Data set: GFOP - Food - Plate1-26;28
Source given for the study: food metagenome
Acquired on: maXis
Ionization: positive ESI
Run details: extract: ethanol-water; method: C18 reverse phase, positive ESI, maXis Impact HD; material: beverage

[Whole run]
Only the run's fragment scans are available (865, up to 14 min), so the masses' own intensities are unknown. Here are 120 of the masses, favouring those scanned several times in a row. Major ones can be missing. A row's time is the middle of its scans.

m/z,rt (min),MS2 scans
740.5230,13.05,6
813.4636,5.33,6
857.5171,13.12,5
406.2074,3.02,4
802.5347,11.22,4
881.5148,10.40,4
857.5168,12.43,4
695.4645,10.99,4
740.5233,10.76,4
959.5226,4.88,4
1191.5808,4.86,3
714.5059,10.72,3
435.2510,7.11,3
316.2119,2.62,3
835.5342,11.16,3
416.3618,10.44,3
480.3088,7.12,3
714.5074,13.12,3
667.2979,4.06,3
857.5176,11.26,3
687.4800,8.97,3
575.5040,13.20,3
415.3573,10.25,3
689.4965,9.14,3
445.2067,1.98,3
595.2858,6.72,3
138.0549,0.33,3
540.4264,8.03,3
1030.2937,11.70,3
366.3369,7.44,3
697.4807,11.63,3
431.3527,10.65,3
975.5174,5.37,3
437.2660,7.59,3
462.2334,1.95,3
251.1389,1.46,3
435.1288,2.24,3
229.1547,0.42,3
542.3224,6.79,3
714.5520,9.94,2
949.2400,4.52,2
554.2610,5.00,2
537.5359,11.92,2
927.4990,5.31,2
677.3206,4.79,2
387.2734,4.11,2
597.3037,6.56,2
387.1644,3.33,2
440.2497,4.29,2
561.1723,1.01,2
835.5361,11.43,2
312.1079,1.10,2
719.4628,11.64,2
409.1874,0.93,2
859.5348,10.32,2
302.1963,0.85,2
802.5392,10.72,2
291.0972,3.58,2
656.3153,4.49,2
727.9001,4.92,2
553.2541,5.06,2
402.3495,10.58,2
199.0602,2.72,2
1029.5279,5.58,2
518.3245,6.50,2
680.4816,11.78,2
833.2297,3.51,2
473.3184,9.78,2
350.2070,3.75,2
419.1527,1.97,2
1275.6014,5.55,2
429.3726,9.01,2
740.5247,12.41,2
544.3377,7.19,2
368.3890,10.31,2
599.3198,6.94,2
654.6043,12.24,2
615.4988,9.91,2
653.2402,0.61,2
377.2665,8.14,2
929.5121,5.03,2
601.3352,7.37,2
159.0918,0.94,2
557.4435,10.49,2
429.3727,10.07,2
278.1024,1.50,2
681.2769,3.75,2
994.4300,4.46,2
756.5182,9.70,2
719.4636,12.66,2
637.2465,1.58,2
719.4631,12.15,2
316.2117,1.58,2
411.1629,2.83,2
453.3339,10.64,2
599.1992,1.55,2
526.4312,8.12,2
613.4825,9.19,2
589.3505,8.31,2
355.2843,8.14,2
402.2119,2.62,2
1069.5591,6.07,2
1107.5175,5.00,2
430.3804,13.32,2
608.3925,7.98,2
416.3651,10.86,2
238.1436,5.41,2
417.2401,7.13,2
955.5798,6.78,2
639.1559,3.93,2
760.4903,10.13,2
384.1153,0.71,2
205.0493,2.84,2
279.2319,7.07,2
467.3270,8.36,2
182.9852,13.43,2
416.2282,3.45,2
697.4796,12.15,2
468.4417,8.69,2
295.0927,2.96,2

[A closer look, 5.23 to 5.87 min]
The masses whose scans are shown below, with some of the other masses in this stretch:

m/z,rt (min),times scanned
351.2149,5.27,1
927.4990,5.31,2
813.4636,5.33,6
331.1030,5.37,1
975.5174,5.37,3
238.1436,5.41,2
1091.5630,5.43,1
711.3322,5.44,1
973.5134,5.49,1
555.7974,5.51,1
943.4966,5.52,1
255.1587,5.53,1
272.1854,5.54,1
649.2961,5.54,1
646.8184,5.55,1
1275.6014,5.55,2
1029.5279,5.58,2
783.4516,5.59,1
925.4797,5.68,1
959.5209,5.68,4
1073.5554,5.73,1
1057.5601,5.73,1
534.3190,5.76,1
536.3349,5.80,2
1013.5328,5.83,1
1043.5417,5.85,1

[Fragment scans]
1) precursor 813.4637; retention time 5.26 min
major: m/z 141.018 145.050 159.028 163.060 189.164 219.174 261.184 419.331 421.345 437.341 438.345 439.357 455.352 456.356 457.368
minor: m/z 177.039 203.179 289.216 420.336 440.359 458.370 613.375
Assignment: [M+H]+ of C42H68O15; a weak lead is Kudzusaponin SA1, CC1(C)CC2C3=CCC4C5(C)CCC(OC6OC(C(=O)O)C(O)C(O)C6OC6OC(CO)C(O)C(O)C6O)C(C)(CO)C5CCC4(C)C3(C)CCC2(C)C(O)C1O or something close to it. (p = 0.51).
Possible structures for C42H68O15 [M+H]+ (probability): Kudzusaponin SA1, CC1(C)CC2C3=CCC4C5(C)CCC(OC6OC(C(=O)O)C(O)C(O)C6OC6OC(CO)C(O)C(O)C6O)C(C)(CO)C5CCC4(C)C3(C)CCC2(C)C(O)C1O: 0.13 | CC1(CO)CCC2(CO)C(O)CC3(C)C(=CCC4C5(C)CCC(OC6OC(C(=O)O)C(O)C(OC7OC(CO)C(O)C(O)C7O)C6O)C(C)(C)C5CCC43C)C2C1: 0.08 | something else: 0.79
Annotated peaks: 141.018 C6H5O4+ | 145.050 C6H9O4+ | 159.028 C6H7O5+ | 163.060 C6H11O5+ | 177.039 C6H9O6+ | 189.164 C14H21+ | 203.179 C15H23+ | 219.174 C15H23O+ | 261.184 C17H25O2+ | 289.216 C19H29O2+ | 419.331 C30H43O+ | 421.345 C30H45O+ | 437.341 C30H45O2+ | 439.357 C30H47O2+ | 455.352 C30H47O3+ | 457.368 C30H49O3+

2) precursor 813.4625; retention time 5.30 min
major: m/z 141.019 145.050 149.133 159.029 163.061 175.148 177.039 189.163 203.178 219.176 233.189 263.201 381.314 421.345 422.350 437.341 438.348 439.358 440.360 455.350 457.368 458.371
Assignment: [M+H]+ of C42H68O15; a weak lead is Kudzusaponin SA1, CC1(C)CC2C3=CCC4C5(C)CCC(OC6OC(C(=O)O)C(O)C(O)C6OC6OC(CO)C(O)C(O)C6O)C(C)(CO)C5CCC4(C)C3(C)CCC2(C)C(O)C1O or something close to it. (p = 0.52).
Possible structures for C42H68O15 [M+H]+ (probability): Kudzusaponin SA1, CC1(C)CC2C3=CCC4C5(C)CCC(OC6OC(C(=O)O)C(O)C(O)C6OC6OC(CO)C(O)C(O)C6O)C(C)(CO)C5CCC4(C)C3(C)CCC2(C)C(O)C1O: 0.35 | CC1(CO)CCC2(CO)C(O)CC3(C)C(=CCC4C5(C)CCC(OC6OC(C(=O)O)C(O)C(OC7OC(CO)C(O)C(O)C7O)C6O)C(C)(C)C5CCC43C)C2C1: 0.04 | CC1(CO)CC(O)C2(C)CCC3(C)C(=CCC4C5(C)CCC(OC6OC(C(=O)O)C(O)C(O)C6OC6OC(CO)C(O)C(O)C6O)C(C)(CO)C5CCC43C)C2C1: 0.04 | something else: 0.57
Annotated peaks: 141.019 C6H5O4+ | 145.050 C6H9O4+ | 149.133 C11H17+ | 159.029 C6H7O5+ | 163.061 C6H11O5+ | 175.148 C13H19+ | 177.039 C6H9O6+ | 233.189 C16H25O+ | 263.201 C17H27O2+ | 381.314 C27H41O+ | 421.345 C30H45O+ | 437.341 C30H45O2+ | 438.348 C30H46O2+• | 439.358 C30H47O2+ | 455.350 C30H47O3+ | 457.368 C30H49O3+

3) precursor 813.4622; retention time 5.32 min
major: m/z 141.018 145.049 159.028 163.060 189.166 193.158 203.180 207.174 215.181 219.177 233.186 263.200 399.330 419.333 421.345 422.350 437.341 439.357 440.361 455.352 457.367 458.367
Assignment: [M+H]+ of C42H68O15; a weak lead is Kudzusaponin SA1, CC1(C)CC2C3=CCC4C5(C)CCC(OC6OC(C(=O)O)C(O)C(O)C6OC6OC(CO)C(O)C(O)C6O)C(C)(CO)C5CCC4(C)C3(C)CCC2(C)C(O)C1O or something close to it. (p = 0.52).
Possible structures for C42H68O15 [M+H]+ (probability): Kudzusaponin SA1, CC1(C)CC2C3=CCC4C5(C)CCC(OC6OC(C(=O)O)C(O)C(O)C6OC6OC(CO)C(O)C(O)C6O)C(C)(CO)C5CCC4(C)C3(C)CCC2(C)C(O)C1O: 0.35 | CC1(CO)CCC2(CO)C(O)CC3(C)C(=CCC4C5(C)CCC(OC6OC(C(=O)O)C(O)C(OC7OC(CO)C(O)C(O)C7O)C6O)C(C)(C)C5CCC43C)C2C1: 0.04 | CC1(CO)CC(O)C2(C)CCC3(C)C(=CCC4C5(C)CCC(OC6OC(C(=O)O)C(O)C(O)C6OC6OC(CO)C(O)C(O)C6O)C(C)(CO)C5CCC43C)C2C1: 0.04 | something else: 0.57
Annotated peaks: 141.018 C6H5O4+ | 145.049 C6H9O4+ | 159.028 C6H7O5+ | 163.060 C6H11O5+ | 193.158 C13H21O+ | 203.180 C15H23+ | 207.174 C14H23O+ | 263.200 C17H27O2+ | 419.333 C30H43O+ | 421.345 C30H45O+ | 437.341 C30H45O2+ | 439.357 C30H47O2+ | 455.352 C30H47O3+ | 457.367 C30H49O3+

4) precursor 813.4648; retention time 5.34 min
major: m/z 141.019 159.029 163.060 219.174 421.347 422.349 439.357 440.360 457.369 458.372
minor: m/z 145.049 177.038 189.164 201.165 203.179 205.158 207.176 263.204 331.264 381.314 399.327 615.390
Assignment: [M+H]+ of C42H68O15; a weak lead is Kudzusaponin SA1, CC1(C)CC2C3=CCC4C5(C)CCC(OC6OC(C(=O)O)C(O)C(O)C6OC6OC(CO)C(O)C(O)C6O)C(C)(CO)C5CCC4(C)C3(C)CCC2(C)C(O)C1O or something close to it. (p = 0.52).
Possible structures for C42H68O15 [M+H]+ (probability): Kudzusaponin SA1, CC1(C)CC2C3=CCC4C5(C)CCC(OC6OC(C(=O)O)C(O)C(O)C6OC6OC(CO)C(O)C(O)C6O)C(C)(CO)C5CCC4(C)C3(C)CCC2(C)C(O)C1O: 0.35 | CC1(CO)CCC2(CO)C(O)CC3(C)C(=CCC4C5(C)CCC(OC6OC(C(=O)O)C(O)C(OC7OC(CO)C(O)C(O)C7O)C6O)C(C)(C)C5CCC43C)C2C1: 0.04 | CC1(CO)CC(O)C2(C)CCC3(C)C(=CCC4C5(C)CCC(OC6OC(C(=O)O)C(O)C(O)C6OC6OC(CO)C(O)C(O)C6O)C(C)(CO)C5CCC43C)C2C1: 0.04 | something else: 0.57
Annotated peaks: 141.019 C6H5O4+ | 145.049 C6H9O4+ | 159.029 C6H7O5+ | 163.060 C6H11O5+ | 189.164 C14H21+ | 201.165 C15H21+ | 203.179 C15H23+ | 205.158 C14H21O+ | 219.174 C15H23O+ | 331.264 C22H35O2+ | 381.314 C27H41O+ | 399.327 C27H43O2+ | 421.347 C30H45O+ | 439.357 C30H47O2+ | 457.369 C30H49O3+ | 615.390 C36H55O8+

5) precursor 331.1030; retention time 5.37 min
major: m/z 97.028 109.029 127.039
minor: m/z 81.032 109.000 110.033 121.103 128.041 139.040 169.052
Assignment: Composition C14H19O9+; not identified further. (p = 1.00).
Possible structures for C14H20O10 [M+H-H2O]+ (probability): CC(=O)OCC1OC(O)C(OC(C)=O)C(OC(C)=O)C1OC(C)=O: 0.18 | something else: 0.82
Annotated peaks: 97.028 C5H5O2+ | 109.029 C6H5O2+ | 127.039 C6H7O3+

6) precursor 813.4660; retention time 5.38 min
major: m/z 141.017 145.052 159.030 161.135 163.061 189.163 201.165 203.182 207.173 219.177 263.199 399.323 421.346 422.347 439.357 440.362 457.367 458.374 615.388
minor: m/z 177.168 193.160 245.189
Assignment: [M+H]+ of C42H68O15; a weak lead is Kudzusaponin SA1, CC1(C)CC2C3=CCC4C5(C)CCC(OC6OC(C(=O)O)C(O)C(O)C6OC6OC(CO)C(O)C(O)C6O)C(C)(CO)C5CCC4(C)C3(C)CCC2(C)C(O)C1O or something close to it. (p = 0.52).
Possible structures for C42H68O15 [M+H]+ (probability): Kudzusaponin SA1, CC1(C)CC2C3=CCC4C5(C)CCC(OC6OC(C(=O)O)C(O)C(O)C6OC6OC(CO)C(O)C(O)C6O)C(C)(CO)C5CCC4(C)C3(C)CCC2(C)C(O)C1O: 0.35 | CC1(CO)CCC2(CO)C(O)CC3(C)C(=CCC4C5(C)CCC(OC6OC(C(=O)O)C(O)C(OC7OC(CO)C(O)C(O)C7O)C6O)C(C)(C)C5CCC43C)C2C1: 0.04 | CC1(CO)CC(O)C2(C)CCC3(C)C(=CCC4C5(C)CCC(OC6OC(C(=O)O)C(O)C(O)C6OC6OC(CO)C(O)C(O)C6O)C(C)(CO)C5CCC43C)C2C1: 0.04 | something else: 0.57
Annotated peaks: 159.030 C6H7O5+ | 163.061 C6H11O5+ | 189.163 C14H21+ | 421.346 C30H45O+ | 439.357 C30H47O2+ | 457.367 C30H49O3+ | 458.374 C30H50O3+• | 615.388 C36H55O8+

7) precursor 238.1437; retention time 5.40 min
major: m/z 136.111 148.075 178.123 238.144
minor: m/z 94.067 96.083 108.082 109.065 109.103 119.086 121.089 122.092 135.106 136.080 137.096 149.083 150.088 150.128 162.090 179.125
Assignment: C13H20NO3+; most likely C13H19NO3 as [M+H]+. No structure assigned. (p = 0.86).
Annotated peaks: 109.065 C7H9O+ | 136.111 C9H14N+ | 137.096 C9H13O+ | 148.075 C9H10NO+ | 150.128 C10H16N+ | 178.123 C11H16NO+ | 238.144 precursor

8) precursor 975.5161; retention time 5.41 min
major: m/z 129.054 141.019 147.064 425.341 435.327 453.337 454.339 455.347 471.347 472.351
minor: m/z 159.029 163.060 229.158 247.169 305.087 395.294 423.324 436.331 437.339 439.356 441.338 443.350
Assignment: C48H79O20+; most likely C48H78O20 as [M+H]+. No structure assigned. (p = 0.85).
Annotated peaks: 129.054 C6H9O3+ | 141.019 C6H5O4+ | 159.029 C6H7O5+ | 163.060 C6H11O5+ | 247.169 C16H23O2+ | 305.087 C12H17O9+ | 395.294 C27H39O2+ | 423.324 C29H43O2+ | 425.341 C29H45O2+ | 435.327 C30H43O2+ | 439.356 C30H47O2+ | 441.338 C29H45O3+ | 443.350 C29H47O3+ | 453.337 C30H45O3+ | 471.347 C30H47O4+

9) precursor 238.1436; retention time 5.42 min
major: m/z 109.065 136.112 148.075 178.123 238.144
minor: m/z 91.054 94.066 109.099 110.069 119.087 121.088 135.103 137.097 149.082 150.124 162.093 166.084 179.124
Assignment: C13H20NO3+; most likely C13H19NO3 as [M+H]+. No structure assigned. (p = 0.86).
Annotated peaks: 91.054 C7H7+ | 109.065 C7H9O+ | 136.112 C9H14N+ | 148.075 C9H10NO+ | 178.123 C11H16NO+ | 238.144 precursor

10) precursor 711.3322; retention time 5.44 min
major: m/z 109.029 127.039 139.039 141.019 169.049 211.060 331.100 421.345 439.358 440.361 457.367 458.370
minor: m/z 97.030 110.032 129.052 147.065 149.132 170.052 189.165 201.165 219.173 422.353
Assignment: Small ions: 149.132 C11H17+, 147.065 C6H11O4+, 141.019 C6H5O4+, 127.039 C6H7O3+, 109.029 C6H5O2+.

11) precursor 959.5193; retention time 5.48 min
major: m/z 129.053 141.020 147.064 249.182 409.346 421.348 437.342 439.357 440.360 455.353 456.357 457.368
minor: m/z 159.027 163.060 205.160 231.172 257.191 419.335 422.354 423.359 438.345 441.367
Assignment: C48H79O19+; most likely C48H78O19 as [M+H]+. No structure assigned. This scan alone may not settle the call. (p = 0.86).
Possible structures for C48H78O19 [M+H]+ (probability): CC1OC(OC2C(OC3C(OC4CCC5(C)C(CCC6(C)C5CC=C5C7CC(C)(CO)CC(O)C7(C)CCC56C)C4(C)CO)OC(C(=O)O)C(O)C3O)OC(CO)C(O)C2O)C(O)C(O)C1O: 0.12 | soyasaponin A3, CC1OC(OC2C(OC3C(OC4CCC5(C)C(CCC6(C)C5CC=C5C7CC(C)(C)C(O)C(O)C7(C)CCC56C)C4(C)CO)OC(C(=O)O)C(O)C3O)OC(CO)C(O)C2O)C(O)C(O)C1O: 0.07 | something else: 0.81
Annotated peaks: 147.064 C6H11O4+ | 163.060 C6H11O5+ | 409.346 C29H45O+ | 421.348 C30H45O+ | 437.342 C30H45O2+ | 439.357 C30H47O2+ | 455.353 C30H47O3+ | 457.368 C30H49O3+

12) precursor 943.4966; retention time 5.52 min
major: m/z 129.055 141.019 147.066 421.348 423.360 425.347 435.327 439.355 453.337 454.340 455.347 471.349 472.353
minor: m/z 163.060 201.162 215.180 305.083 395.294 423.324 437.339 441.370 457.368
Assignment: Small ions: 163.060 C6H11O5+, 141.019 C6H5O4+, 129.055 C6H9O3+.

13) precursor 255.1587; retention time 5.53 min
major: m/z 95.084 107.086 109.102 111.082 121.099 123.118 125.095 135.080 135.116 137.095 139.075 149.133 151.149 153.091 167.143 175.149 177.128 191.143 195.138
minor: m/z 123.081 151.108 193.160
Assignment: C14H23O4+; most likely C14H22O4 as [M+H]+. No structure assigned. (p = 0.89).
Annotated peaks: 107.086 C8H11+ | 109.102 C8H13+ | 123.081 C8H11O+ | 135.080 C9H11O+ | 135.116 C10H15+ | 137.095 C9H13O+ | 139.075 C8H11O2+ | 149.133 C11H17+ | 153.091 C9H13O2+ | 167.143 C11H19O+ | 175.149 C13H19+ | 177.128 C12H17O+ | 191.143 C13H19O+ | 195.138 C12H19O2+

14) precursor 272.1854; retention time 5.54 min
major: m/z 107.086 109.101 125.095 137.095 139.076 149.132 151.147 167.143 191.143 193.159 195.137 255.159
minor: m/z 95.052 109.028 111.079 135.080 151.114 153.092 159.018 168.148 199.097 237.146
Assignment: Appears at about the same time as scan 13, and together they fit one molecule, C14H22O4, as [M+H]+ there and [M+NH4]+ here. The ion is then C14H26NO4+.
Annotated peaks: 107.086 C8H11+ | 109.028 C6H5O2+ | 109.101 C8H13+ | 135.080 C9H11O+ | 137.095 C9H13O+ | 139.076 C8H11O2+ | 167.143 C11H19O+ | 191.143 C13H19O+ | 193.159 C13H21O+ | 195.137 C12H19O2+ | 199.097 C10H15O4+ | 255.159 C14H23O4+

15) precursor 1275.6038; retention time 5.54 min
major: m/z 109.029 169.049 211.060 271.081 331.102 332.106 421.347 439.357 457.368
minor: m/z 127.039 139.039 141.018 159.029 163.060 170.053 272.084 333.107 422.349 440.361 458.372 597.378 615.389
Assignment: Likely Soyasaponin Af, CC(=O)OCC1OC(OC2C(O)COC(OC3C(O)C(C)(C)CC4C5=CCC6C7(C)CCC(OC8OC(C(=O)O)C(O)C(O)C8OC8OC(CO)C(O)C(O)C8O)C(C)(CO)C7CCC6(C)C5(C)CCC43C)C2O)C(OC(C)=O)C(OC(C)=O)C1OC(C)=O or a close isomer (C61H94O28, [M+H]+). (p = 0.78).
Annotated peaks: 109.029 C6H5O2+ | 127.039 C6H7O3+ | 139.039 C7H7O3+ | 141.018 C6H5O4+ | 163.060 C6H11O5+ | 169.049 C8H9O4+ | 211.060 C10H11O5+ | 271.081 C12H15O7+ | 331.102 C14H19O9+ | 421.347 C30H45O+ | 439.357 C30H47O2+ | 457.368 C30H49O3+

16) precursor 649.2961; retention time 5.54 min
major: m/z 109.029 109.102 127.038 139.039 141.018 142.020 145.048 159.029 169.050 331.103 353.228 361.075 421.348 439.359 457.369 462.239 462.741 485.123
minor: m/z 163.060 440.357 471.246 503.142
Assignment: Small ions: 159.029 C6H7O5+, 141.018 C6H5O4+, 139.039 C7H7O3+, 109.102 C8H13+, 109.029 C6H5O2+.

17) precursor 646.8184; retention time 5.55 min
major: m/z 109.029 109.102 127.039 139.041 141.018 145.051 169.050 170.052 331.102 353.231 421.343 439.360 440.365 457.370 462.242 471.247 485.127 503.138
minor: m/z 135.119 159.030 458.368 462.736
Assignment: Small ions: 141.018 C6H5O4+, 109.102 C8H13+.

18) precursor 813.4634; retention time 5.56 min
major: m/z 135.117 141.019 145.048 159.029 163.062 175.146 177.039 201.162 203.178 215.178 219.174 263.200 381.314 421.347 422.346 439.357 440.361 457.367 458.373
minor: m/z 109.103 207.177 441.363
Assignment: [M+H]+ of C42H68O15; a weak lead is Kudzusaponin SA1, CC1(C)CC2C3=CCC4C5(C)CCC(OC6OC(C(=O)O)C(O)C(O)C6OC6OC(CO)C(O)C(O)C6O)C(C)(CO)C5CCC4(C)C3(C)CCC2(C)C(O)C1O or something close to it. (p = 0.52).
Possible structures for C42H68O15 [M+H]+ (probability): Kudzusaponin SA1, CC1(C)CC2C3=CCC4C5(C)CCC(OC6OC(C(=O)O)C(O)C(O)C6OC6OC(CO)C(O)C(O)C6O)C(C)(CO)C5CCC4(C)C3(C)CCC2(C)C(O)C1O: 0.35 | CC1(CO)CCC2(CO)C(O)CC3(C)C(=CCC4C5(C)CCC(OC6OC(C(=O)O)C(O)C(OC7OC(CO)C(O)C(O)C7O)C6O)C(C)(C)C5CCC43C)C2C1: 0.04 | CC1(CO)CC(O)C2(C)CCC3(C)C(=CCC4C5(C)CCC(OC6OC(C(=O)O)C(O)C(O)C6OC6OC(CO)C(O)C(O)C6O)C(C)(CO)C5CCC43C)C2C1: 0.04 | something else: 0.57
Annotated peaks: 135.117 C10H15+ | 141.019 C6H5O4+ | 159.029 C6H7O5+ | 177.039 C6H9O6+ | 219.174 C15H23O+ | 263.200 C17H27O2+ | 381.314 C27H41O+ | 421.347 C30H45O+ | 439.357 C30H47O2+ | 457.367 C30H49O3+

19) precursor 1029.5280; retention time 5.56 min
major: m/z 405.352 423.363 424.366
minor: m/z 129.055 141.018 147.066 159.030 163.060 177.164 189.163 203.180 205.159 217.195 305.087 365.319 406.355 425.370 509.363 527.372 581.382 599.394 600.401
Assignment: Likely Pisumsaponin I, CC1OC(OC2C(OC3C(OC4CCC5(C)C(CCC6(C)C5CC=C5C7CC(C)(C)CC(OC(=O)CC(=O)O)C7(C)CCC56C)C4(C)CO)OC(C(=O)O)C(O)C3O)OC(CO)C(O)C2O)C(O)C(O)C1O or a close isomer (C51H80O21, [M+H]+). (p = 0.80).
Possible structures for C51H80O21 [M+H]+ (probability): Pisumsaponin I, CC1OC(OC2C(OC3C(OC4CCC5(C)C(CCC6(C)C5CC=C5C7CC(C)(C)CC(OC(=O)CC(=O)O)C7(C)CCC56C)C4(C)CO)OC(C(=O)O)C(O)C3O)OC(CO)C(O)C2O)C(O)C(O)C1O: 0.08 | 3-(4'O-Malonyl)Rha(1-2)Gal(1-2)GluA-Soyasaponenol B( NMR), CC1OC(OC2C(OC3C(OC4CCC5(C)C(CCC6(C)C5CC=C5C7CC(C)(C)CC(O)C7(C)CCC56C)C4(C)CO)OC(C(=O)O)C(O)C3O)OC(CO)C(O)C2O)C(O)C(O)C1OC(=O)CC(=O)O: 0.06 | something else: 0.86
Annotated peaks: 129.055 C6H9O3+ | 141.018 C6H5O4+ | 147.066 C6H11O4+ | 159.030 C6H7O5+ | 163.060 C6H11O5+ | 203.180 C15H23+ | 217.195 C16H25+ | 365.319 C27H41+ | 405.352 C30H45+ | 423.363 C30H47O+ | 509.363 C33H49O4+ | 581.382 C36H53O6+ | 599.394 C36H55O7+

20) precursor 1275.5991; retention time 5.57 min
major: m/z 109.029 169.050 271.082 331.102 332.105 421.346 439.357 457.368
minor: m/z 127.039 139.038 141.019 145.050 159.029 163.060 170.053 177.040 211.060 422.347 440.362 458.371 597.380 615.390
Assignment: Likely Soyasaponin Af, CC(=O)OCC1OC(OC2C(O)COC(OC3C(O)C(C)(C)CC4C5=CCC6C7(C)CCC(OC8OC(C(=O)O)C(O)C(O)C8OC8OC(CO)C(O)C(O)C8O)C(C)(CO)C7CCC6(C)C5(C)CCC43C)C2O)C(OC(C)=O)C(OC(C)=O)C1OC(C)=O or a close isomer (C61H94O28, [M+H]+). (p = 0.78). Class: Organooxygen compounds.
Annotated peaks: 109.029 C6H5O2+ | 127.039 C6H7O3+ | 141.019 C6H5O4+ | 163.060 C6H11O5+ | 169.050 C8H9O4+ | 211.060 C10H11O5+ | 271.082 C12H15O7+ | 331.102 C14H19O9+ | 421.346 C30H45O+ | 439.357 C30H47O2+ | 457.368 C30H49O3+

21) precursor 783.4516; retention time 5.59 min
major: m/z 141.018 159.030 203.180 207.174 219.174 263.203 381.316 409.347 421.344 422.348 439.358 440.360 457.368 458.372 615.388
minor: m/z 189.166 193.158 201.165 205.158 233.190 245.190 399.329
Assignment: C41H67O14+; most likely C41H66O14 as [M+H]+. No structure assigned. (p = 0.97).
Annotated peaks: 141.018 C6H5O4+ | 203.180 C15H23+ | 205.158 C14H21O+ | 207.174 C14H23O+ | 219.174 C15H23O+ | 233.190 C16H25O+ | 245.190 C17H25O+ | 381.316 C27H41O+ | 409.347 C29H45O+ | 439.358 C30H47O2+ | 457.368 C30H49O3+ | 615.388 C36H55O8+

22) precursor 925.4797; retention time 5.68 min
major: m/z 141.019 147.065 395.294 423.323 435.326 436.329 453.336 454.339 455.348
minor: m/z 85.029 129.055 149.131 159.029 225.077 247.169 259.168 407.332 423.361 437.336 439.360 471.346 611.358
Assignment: Composition C47H73O18+; not identified further. (p = 0.98).
Possible structures for C47H72O18 [M+H]+ (probability): CC1OC(OC2C(OC3C(OC4CCC5(C)C(CCC6(C)C5CC=C5C7CC8(C)CC(OC8=O)C7(C)CCC56C)C4(C)CO)OC(C(=O)O)C(O)C3O)OCC(O)C2O)C(O)C(O)C1O: 0.21 | something else: 0.79
Annotated peaks: 85.029 C4H5O2+ | 129.055 C6H9O3+ | 141.019 C6H5O4+ | 147.065 C6H11O4+ | 159.029 C6H7O5+ | 247.169 C16H23O2+ | 395.294 C27H39O2+ | 407.332 C29H43O+ | 423.361 C30H47O+ | 435.326 C30H43O2+ | 453.336 C30H45O3+ | 471.346 C30H47O4+ | 611.358 C36H51O8+

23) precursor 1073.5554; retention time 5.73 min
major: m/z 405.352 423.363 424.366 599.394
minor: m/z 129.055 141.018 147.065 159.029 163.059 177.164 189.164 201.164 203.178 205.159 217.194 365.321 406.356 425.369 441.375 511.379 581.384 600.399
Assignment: C53H85O22+; most likely C53H84O22 as [M+H]+. No structure assigned. (p = 0.82).
Annotated peaks: 129.055 C6H9O3+ | 141.018 C6H5O4+ | 147.065 C6H11O4+ | 201.164 C15H21+ | 217.194 C16H25+ | 365.321 C27H41+ | 405.352 C30H45+ | 423.363 C30H47O+ | 441.375 C30H49O2+ | 599.394 C36H55O7+

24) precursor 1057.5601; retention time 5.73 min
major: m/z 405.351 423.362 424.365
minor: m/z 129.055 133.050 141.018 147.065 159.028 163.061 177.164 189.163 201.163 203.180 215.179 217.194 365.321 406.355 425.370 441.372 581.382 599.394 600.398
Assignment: Composition C53H85O21+; not identified further. (p = 0.94).
Annotated peaks: 129.055 C6H9O3+ | 133.050 C5H9O4+ | 141.018 C6H5O4+ | 147.065 C6H11O4+ | 203.180 C15H23+ | 365.321 C27H41+ | 405.351 C30H45+ | 423.362 C30H47O+ | 599.394 C36H55O7+

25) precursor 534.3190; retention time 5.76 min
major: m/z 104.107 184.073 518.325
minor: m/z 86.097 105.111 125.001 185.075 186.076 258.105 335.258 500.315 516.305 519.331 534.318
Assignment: A weak lead: PC 18:2, C26H48NO8P, [M+H]+. (p = 0.63).
Annotated peaks: 86.097 C5H12N+ | 104.107 C5H14NO+ | 184.073 C5H15NO4P+ | 534.318 precursor

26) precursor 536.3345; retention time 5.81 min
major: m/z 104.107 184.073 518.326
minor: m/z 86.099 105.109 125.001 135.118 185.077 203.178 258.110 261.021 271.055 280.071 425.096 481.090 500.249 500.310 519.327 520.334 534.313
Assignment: C26H51NO8P+; most likely C26H50NO8P as [M+H]+. No structure assigned. (p = 0.80). Class: Glycerophospholipids.
Annotated peaks: 104.107 C5H14NO+ | 125.001 C2H6O4P+ | 184.073 C5H15NO4P+ | 518.326 C26H49NO7P+

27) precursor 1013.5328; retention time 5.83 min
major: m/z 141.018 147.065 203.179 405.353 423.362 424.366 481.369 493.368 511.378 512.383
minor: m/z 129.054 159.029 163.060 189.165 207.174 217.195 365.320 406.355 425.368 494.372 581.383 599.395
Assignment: C51H81O20+; most likely C51H80O20 as [M+H]+. No structure assigned. (p = 0.80).
Possible structures for C51H80O20 [M+H]+ (probability): CC1OC(OC2C(OC3C(OC4CCC5(C)C(CCC6(C)C5CC=C5C7CC(C)(C)CC(OC=CC(=O)O)C7(C)CCC56C)C4(C)CO)OC(C(=O)O)C(O)C3O)OC(CO)C(O)C2O)C(O)C(O)C1O: 0.45 | something else: 0.55
Annotated peaks: 129.054 C6H9O3+ | 141.018 C6H5O4+ | 147.065 C6H11O4+ | 159.029 C6H7O5+ | 163.060 C6H11O5+ | 189.165 C14H21+ | 203.179 C15H23+ | 207.174 C14H23O+ | 217.195 C16H25+ | 365.320 C27H41+ | 405.353 C30H45+ | 423.362 C30H47O+ | 481.369 C32H49O3+ | 493.368 C33H49O3+ | 511.378 C33H51O4+ | 581.383 C36H53O6+ | 599.395 C36H55O7+

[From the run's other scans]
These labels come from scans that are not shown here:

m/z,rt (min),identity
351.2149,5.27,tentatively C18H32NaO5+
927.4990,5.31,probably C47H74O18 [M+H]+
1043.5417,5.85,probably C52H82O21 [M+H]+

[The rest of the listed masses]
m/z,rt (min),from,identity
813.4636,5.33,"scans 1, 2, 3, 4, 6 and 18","tentatively Kudzusaponin SA1 or an isomer, C42H68O15 [M+H]+"
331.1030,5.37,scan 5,C14H19O9+
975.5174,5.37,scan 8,probably C48H78O20 [M+H]+
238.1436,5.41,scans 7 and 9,probably C13H19NO3 [M+H]+
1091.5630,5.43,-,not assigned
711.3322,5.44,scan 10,not assigned
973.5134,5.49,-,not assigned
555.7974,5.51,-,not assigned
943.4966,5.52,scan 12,not assigned
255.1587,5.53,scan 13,probably C14H22O4 [M+H]+
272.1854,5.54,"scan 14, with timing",probably [M+NH4]+ of the molecule that gives 255.1587 (C14H22O4)
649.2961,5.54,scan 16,not assigned
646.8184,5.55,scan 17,not assigned
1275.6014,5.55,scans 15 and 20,"likely Soyasaponin Af or an isomer, C61H94O28 [M+H]+"
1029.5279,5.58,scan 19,"likely Pisumsaponin I or an isomer, C51H80O21 [M+H]+"
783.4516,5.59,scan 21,probably C41H66O14 [M+H]+
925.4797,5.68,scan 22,C47H73O18+
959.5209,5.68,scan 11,probably C48H78O19 [M+H]+
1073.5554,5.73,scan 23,probably C53H84O22 [M+H]+
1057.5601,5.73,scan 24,C53H85O21+
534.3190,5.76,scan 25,"tentatively PC 18:2, C26H48NO8P [M+H]+"
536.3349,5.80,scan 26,probably C26H50NO8P [M+H]+
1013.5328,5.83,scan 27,probably C51H80O20 [M+H]+

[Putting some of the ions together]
- At 5.53 min, 2 masses probably come from one molecule, C14H22O4: 255.1587 [M+H]+ and 272.1854 [M+NH4]+.